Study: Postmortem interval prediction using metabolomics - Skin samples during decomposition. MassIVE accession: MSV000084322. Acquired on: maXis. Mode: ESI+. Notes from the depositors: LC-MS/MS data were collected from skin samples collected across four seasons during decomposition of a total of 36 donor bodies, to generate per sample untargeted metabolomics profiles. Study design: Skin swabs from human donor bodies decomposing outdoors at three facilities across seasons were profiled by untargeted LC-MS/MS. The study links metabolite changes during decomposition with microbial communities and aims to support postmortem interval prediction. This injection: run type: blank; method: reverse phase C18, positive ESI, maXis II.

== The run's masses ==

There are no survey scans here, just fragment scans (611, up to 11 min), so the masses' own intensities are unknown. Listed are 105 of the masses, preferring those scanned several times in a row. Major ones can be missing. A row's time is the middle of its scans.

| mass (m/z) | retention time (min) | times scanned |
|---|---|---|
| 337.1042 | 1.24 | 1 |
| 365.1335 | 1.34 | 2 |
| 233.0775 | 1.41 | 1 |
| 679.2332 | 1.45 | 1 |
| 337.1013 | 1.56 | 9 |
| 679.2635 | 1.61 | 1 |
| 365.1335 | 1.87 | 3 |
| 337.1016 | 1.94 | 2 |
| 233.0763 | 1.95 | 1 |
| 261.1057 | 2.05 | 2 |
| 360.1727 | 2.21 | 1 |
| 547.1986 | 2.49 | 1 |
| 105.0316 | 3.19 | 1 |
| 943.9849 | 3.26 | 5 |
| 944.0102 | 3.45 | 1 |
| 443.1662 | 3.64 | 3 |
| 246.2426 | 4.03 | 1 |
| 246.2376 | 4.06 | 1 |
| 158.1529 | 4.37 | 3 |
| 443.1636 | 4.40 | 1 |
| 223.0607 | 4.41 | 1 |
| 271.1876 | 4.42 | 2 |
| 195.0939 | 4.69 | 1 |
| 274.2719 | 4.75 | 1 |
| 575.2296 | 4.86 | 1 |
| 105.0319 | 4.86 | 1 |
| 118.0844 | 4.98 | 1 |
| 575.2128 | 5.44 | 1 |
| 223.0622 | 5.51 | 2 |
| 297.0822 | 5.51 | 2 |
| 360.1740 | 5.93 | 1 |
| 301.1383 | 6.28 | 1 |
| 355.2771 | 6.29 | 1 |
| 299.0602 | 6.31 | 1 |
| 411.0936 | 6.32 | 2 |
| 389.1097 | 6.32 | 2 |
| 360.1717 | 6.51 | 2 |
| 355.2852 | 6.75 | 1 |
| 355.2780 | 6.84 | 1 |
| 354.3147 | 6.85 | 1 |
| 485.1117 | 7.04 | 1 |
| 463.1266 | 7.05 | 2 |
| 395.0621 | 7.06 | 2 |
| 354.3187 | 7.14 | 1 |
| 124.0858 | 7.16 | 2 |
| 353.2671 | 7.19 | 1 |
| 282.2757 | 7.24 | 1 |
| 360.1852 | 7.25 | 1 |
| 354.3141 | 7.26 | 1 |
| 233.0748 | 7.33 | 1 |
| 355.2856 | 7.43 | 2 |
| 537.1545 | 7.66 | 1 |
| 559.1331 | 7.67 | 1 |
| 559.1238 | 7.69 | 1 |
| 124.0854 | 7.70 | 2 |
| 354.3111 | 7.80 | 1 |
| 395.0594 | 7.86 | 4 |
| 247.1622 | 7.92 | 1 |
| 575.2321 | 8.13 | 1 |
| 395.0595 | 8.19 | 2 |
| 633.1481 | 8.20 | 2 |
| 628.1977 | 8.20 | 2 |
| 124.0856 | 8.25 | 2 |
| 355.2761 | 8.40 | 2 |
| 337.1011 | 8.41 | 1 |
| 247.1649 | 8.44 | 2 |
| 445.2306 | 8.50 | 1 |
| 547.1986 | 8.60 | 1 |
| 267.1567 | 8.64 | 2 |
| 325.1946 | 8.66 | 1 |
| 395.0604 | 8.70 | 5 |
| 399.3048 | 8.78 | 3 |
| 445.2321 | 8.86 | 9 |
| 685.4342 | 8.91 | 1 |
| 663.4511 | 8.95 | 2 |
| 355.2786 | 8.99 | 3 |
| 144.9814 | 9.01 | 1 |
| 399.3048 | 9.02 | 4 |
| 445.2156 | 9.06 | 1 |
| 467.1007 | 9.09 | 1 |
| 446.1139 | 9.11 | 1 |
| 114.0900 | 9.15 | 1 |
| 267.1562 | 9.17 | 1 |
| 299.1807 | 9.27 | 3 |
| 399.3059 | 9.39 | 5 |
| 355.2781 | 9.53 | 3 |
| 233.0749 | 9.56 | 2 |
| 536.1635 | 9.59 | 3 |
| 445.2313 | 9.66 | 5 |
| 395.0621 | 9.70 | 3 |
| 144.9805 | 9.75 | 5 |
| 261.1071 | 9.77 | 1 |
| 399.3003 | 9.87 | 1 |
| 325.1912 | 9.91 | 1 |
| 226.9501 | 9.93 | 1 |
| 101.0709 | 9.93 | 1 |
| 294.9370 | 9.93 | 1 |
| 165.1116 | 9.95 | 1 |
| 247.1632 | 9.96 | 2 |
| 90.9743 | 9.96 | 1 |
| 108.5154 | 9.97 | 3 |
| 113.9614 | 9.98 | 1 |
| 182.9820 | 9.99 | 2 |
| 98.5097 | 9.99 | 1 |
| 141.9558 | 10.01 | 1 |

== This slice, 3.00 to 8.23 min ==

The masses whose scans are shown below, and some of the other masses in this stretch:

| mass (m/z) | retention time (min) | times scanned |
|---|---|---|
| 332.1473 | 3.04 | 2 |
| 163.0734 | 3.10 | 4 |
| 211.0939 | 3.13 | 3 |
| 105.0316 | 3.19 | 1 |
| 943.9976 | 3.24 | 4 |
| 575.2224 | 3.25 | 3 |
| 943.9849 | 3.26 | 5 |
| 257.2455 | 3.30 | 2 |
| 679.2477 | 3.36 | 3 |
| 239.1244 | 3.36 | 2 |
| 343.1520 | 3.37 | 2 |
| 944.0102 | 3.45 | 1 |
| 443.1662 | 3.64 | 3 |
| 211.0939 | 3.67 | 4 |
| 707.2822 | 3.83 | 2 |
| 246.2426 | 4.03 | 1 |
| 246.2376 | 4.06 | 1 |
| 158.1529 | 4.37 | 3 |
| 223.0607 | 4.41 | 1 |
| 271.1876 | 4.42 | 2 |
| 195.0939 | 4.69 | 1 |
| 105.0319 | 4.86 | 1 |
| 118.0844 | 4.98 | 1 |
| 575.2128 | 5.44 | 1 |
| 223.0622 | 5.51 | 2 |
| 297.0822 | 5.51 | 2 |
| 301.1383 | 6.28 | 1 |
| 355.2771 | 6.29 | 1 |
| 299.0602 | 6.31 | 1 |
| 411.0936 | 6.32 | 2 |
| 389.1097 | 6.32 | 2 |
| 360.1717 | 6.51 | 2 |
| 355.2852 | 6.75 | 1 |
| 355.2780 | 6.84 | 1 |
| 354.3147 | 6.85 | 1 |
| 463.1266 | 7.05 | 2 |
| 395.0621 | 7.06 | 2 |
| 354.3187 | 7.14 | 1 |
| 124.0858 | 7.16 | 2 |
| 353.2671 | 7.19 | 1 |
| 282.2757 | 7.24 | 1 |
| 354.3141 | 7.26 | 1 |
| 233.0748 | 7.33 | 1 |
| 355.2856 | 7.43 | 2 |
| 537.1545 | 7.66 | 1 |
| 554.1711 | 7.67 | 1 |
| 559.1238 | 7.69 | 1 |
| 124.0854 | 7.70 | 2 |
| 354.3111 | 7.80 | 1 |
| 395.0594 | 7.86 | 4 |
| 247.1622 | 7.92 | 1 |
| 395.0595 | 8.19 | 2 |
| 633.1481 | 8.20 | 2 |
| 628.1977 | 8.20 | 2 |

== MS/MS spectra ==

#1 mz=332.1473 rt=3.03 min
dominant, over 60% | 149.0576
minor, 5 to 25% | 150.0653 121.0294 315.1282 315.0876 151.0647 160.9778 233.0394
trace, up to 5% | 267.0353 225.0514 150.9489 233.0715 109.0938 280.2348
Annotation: Ion formula C18H22NO5+; adduct and structure open. A better scan would help confirm this. Some main peaks are unassigned, so the spectrum may be mixed.

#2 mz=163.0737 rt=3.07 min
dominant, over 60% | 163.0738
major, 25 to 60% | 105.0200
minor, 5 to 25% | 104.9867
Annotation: Ion formula C10H11O2+; adduct and structure open. A better scan would help confirm this.

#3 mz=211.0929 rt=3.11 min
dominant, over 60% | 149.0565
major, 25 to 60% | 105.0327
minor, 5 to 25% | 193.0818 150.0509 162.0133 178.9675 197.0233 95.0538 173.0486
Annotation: Mass differences fit H2O to 193.0818.

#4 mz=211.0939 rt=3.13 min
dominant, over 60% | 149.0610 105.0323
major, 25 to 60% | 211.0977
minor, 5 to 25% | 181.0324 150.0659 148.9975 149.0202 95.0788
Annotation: Likely 2-(2-Hydroxyethoxy)ethyl benzoate, O=C(OCCOCCO)c1ccccc1 (C11H14O4, [M+H]+).
Peaks: m/z 211.0977 precursor | m/z 149.0610 C9H9O2+ (loss of C2H6O2) | m/z 105.0323 C7H5O+ benzoyl
Candidates for C11H14O4 [M+H]+, with the chance of each: 2-(2-Hydroxyethoxy)ethyl benzoate, O=C(OCCOCCO)c1ccccc1 (74%) | not listed (26%)

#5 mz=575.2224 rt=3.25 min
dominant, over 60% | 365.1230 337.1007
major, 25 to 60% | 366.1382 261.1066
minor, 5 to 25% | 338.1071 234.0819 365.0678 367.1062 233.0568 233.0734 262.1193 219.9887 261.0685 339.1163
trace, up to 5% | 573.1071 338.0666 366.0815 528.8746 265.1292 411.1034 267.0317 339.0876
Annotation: Best ion formula, uncertain: C31H36NaO9+. A better scan would help confirm this. Some main peaks are unassigned, so the spectrum may be mixed.

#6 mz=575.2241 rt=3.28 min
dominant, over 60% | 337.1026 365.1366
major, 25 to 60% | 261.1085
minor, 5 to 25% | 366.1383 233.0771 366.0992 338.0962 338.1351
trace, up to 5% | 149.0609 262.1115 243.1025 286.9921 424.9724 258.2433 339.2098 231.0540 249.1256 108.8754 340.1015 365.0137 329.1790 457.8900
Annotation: Ion C31H36NaO9+, likely [M+Na]+ of C31H36O9; structure open. A better scan would help confirm this.
Peaks: m/z 337.1026 C18H18NaO5+ | m/z 261.1085 C13H18NaO4+ | m/z 243.1025 C15H15O3+ | m/z 233.0771 C11H14NaO4+ | m/z 149.0609 C9H9O2+

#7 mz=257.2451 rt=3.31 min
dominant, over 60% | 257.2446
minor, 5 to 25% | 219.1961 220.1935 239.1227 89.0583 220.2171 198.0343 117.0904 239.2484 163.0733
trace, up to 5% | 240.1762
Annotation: Best ion formula, uncertain: C16H33O2+. A better scan would help confirm this.

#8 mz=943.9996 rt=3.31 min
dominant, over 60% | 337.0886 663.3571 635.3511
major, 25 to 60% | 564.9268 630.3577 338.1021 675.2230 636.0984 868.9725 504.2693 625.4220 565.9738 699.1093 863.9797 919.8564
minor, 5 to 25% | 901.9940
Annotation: Mass differences fit C2H2O to 901.9940, C2H5NO2 to 868.9725.

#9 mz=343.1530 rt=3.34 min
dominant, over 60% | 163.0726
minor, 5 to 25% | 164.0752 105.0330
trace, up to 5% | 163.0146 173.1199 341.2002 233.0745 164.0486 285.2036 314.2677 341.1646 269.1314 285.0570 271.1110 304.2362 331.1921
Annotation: Ion formula C20H23O5+; adduct and structure open. A better scan would help confirm this. Some main peaks are unassigned, so the spectrum may be mixed.

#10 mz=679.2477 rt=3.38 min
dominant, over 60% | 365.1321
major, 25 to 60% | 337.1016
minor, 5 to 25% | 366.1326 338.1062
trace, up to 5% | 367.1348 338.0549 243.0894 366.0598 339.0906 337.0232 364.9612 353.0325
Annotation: Candidate ion formulas, none certain: C29H43O18+, score 0.11.

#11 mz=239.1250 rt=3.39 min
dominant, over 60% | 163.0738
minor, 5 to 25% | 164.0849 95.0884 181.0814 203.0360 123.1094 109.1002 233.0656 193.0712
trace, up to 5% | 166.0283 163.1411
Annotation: Ion C13H19O4+, likely [M+H]+ of C13H18O4; structure open. Likely class: Benzene and substituted derivatives. A better scan would help confirm this.
Peaks: m/z 163.0738 C10H11O2+ (loss of C3H8O2) | m/z 109.1002 C8H13+
Candidates for C13H18O4 [M+H]+, with the chance of each: 1-(2-hydroxypropoxy)propan-2-yl benzoate, CC(O)COCC(C)OC(=O)c1ccccc1 (29%) | 1-(1-hydroxypropan-2-yloxy)propan-2-yl benzoate, CC(CO)OCC(C)OC(=O)c1ccccc1 (6%) | not listed (65%)

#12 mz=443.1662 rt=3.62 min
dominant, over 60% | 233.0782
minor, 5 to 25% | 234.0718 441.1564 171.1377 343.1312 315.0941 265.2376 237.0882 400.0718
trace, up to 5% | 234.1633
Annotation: Ion formula C22H28NaO8+; adduct and structure open. A better scan would help confirm this.
Peaks: m/z 237.0882 C14H14NaO2+ | m/z 233.0782 C11H14NaO4+ | m/z 171.1377 C10H19O2+

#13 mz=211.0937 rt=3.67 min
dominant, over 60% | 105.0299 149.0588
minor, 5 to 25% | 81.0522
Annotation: Ion formula C11H15O4+; adduct and structure open. A better scan would help confirm this. Some main peaks are unassigned, so the spectrum may be mixed.

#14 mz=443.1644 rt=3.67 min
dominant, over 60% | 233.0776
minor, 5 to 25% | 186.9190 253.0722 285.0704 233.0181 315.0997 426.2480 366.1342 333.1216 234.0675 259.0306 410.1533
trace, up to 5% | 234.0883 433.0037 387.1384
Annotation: Best ion formula, uncertain: C22H28NaO8+. A better scan would help confirm this.
Peaks: m/z 285.0704 C14H14NaO5+ | m/z 253.0722 C12H13O6+ | m/z 233.0776 C11H14NaO4+

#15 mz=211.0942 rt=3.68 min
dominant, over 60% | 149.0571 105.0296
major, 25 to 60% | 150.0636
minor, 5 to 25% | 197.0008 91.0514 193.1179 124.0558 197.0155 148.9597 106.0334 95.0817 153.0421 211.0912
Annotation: Best ion formula, uncertain: C11H15O4+. A better scan would help confirm this. Some main peaks are unassigned, so the spectrum may be mixed.

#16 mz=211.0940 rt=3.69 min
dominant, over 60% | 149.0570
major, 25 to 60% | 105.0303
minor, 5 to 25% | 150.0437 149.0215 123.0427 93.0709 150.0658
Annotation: Ion formula C11H15O4+; adduct and structure open. A better scan would help confirm this. Some main peaks are unassigned, so the spectrum may be mixed.

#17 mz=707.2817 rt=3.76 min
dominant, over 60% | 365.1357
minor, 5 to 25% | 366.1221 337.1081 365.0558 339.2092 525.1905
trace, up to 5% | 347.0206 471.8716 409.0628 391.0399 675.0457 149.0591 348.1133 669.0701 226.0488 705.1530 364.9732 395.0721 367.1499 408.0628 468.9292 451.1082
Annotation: Best ion formula, uncertain: C40H44NaO10+. Another ion of the same compound would help confirm this.
Peaks: m/z 391.0399 C19H12NaO8+

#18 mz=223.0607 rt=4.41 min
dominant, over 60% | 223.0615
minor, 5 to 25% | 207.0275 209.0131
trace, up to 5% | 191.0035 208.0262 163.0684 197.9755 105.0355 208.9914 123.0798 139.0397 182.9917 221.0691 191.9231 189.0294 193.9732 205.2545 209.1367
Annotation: Likely siloxane background ion. A better scan would help confirm this.

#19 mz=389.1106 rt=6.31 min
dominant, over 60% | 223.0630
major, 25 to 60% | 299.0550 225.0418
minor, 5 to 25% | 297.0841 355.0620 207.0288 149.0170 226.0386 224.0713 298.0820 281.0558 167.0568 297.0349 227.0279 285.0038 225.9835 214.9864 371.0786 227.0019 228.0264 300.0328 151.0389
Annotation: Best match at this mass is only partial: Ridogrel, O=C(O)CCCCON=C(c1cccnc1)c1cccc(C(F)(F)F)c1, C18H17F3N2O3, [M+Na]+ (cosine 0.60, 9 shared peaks).

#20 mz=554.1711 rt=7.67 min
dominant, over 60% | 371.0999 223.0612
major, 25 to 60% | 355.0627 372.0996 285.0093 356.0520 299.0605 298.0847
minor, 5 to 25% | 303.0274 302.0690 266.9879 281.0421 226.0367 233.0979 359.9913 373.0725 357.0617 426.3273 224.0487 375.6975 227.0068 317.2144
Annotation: Likely siloxane background ion.

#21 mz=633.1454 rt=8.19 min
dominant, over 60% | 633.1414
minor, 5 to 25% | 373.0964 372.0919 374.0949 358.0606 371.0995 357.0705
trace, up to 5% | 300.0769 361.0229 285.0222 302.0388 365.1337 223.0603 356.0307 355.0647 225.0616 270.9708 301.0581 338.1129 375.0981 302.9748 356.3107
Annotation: Best ion formula, uncertain: C27H30NaO16+. A better scan would help confirm this.
Peaks: m/z 633.1414 precursor | m/z 371.0995 C16H19O10+ | m/z 365.1337 C20H22NaO5+ | m/z 301.0581 C12H13O9+ | m/z 225.0616 C7H13O8+

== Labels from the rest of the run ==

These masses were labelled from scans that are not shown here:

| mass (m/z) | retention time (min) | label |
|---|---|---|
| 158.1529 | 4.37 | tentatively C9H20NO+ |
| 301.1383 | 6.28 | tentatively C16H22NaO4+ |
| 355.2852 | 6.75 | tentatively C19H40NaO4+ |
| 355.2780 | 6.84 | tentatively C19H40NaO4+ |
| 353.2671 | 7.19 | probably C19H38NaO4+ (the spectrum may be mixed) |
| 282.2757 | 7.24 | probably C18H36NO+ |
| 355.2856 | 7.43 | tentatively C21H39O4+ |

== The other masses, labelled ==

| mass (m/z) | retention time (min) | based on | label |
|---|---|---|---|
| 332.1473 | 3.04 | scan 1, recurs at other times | probably C18H22NO5+ (the spectrum may be mixed) (perhaps background, or a peak's tail) |
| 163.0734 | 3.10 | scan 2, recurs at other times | probably C10H11O2+ (perhaps background, or a peak's tail) |
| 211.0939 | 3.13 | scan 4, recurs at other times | likely 2-(2-Hydroxyethoxy)ethyl benzoate, C11H14O4 [M+H]+, usually a lab contaminant (perhaps background, or a peak's tail) |
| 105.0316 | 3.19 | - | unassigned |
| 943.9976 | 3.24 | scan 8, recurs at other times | unassigned (perhaps background, or a peak's tail) |
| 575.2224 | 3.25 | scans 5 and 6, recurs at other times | probably C31H36O9 [M+Na]+ (perhaps background, or a peak's tail) |
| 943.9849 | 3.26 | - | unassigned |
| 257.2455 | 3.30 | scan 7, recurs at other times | tentatively C16H33O2+ (perhaps background, or a peak's tail) |
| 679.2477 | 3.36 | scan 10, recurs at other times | unassigned (perhaps background, or a peak's tail) |
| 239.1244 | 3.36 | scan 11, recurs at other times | probably C13H18O4 [M+H]+ (perhaps background, or a peak's tail) |
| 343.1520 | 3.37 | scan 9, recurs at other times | probably C20H23O5+ (the spectrum may be mixed) (perhaps background, or a peak's tail) |
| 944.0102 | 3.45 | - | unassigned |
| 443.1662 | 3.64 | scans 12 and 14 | probably C22H28NaO8+ |
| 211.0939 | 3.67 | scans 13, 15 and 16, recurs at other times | probably C11H15O4+ (the spectrum may be mixed) (perhaps background, or a peak's tail) |
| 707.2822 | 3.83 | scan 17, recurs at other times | tentatively C40H44NaO10+ (perhaps background, or a peak's tail) |
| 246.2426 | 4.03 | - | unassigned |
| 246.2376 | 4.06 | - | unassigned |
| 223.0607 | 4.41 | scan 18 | probably a siloxane background ion |
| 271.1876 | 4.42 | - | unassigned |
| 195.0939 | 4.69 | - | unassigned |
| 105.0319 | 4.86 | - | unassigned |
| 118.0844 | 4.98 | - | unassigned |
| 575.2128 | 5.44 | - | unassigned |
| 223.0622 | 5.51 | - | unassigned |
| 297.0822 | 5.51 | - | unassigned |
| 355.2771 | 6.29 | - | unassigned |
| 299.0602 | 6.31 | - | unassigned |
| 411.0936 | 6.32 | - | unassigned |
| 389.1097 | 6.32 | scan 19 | unassigned |
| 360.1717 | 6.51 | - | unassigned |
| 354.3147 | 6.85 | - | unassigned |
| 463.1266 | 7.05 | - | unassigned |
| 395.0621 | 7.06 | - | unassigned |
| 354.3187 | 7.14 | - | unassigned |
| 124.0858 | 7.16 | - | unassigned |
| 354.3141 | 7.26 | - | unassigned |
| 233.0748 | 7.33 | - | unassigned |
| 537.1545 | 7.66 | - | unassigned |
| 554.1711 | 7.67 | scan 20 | probably a siloxane background ion |
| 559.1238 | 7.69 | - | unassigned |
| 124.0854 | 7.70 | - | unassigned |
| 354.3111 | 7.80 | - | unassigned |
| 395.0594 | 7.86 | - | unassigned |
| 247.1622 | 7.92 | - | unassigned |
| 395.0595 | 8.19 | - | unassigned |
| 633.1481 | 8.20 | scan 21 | tentatively C27H30NaO16+ |
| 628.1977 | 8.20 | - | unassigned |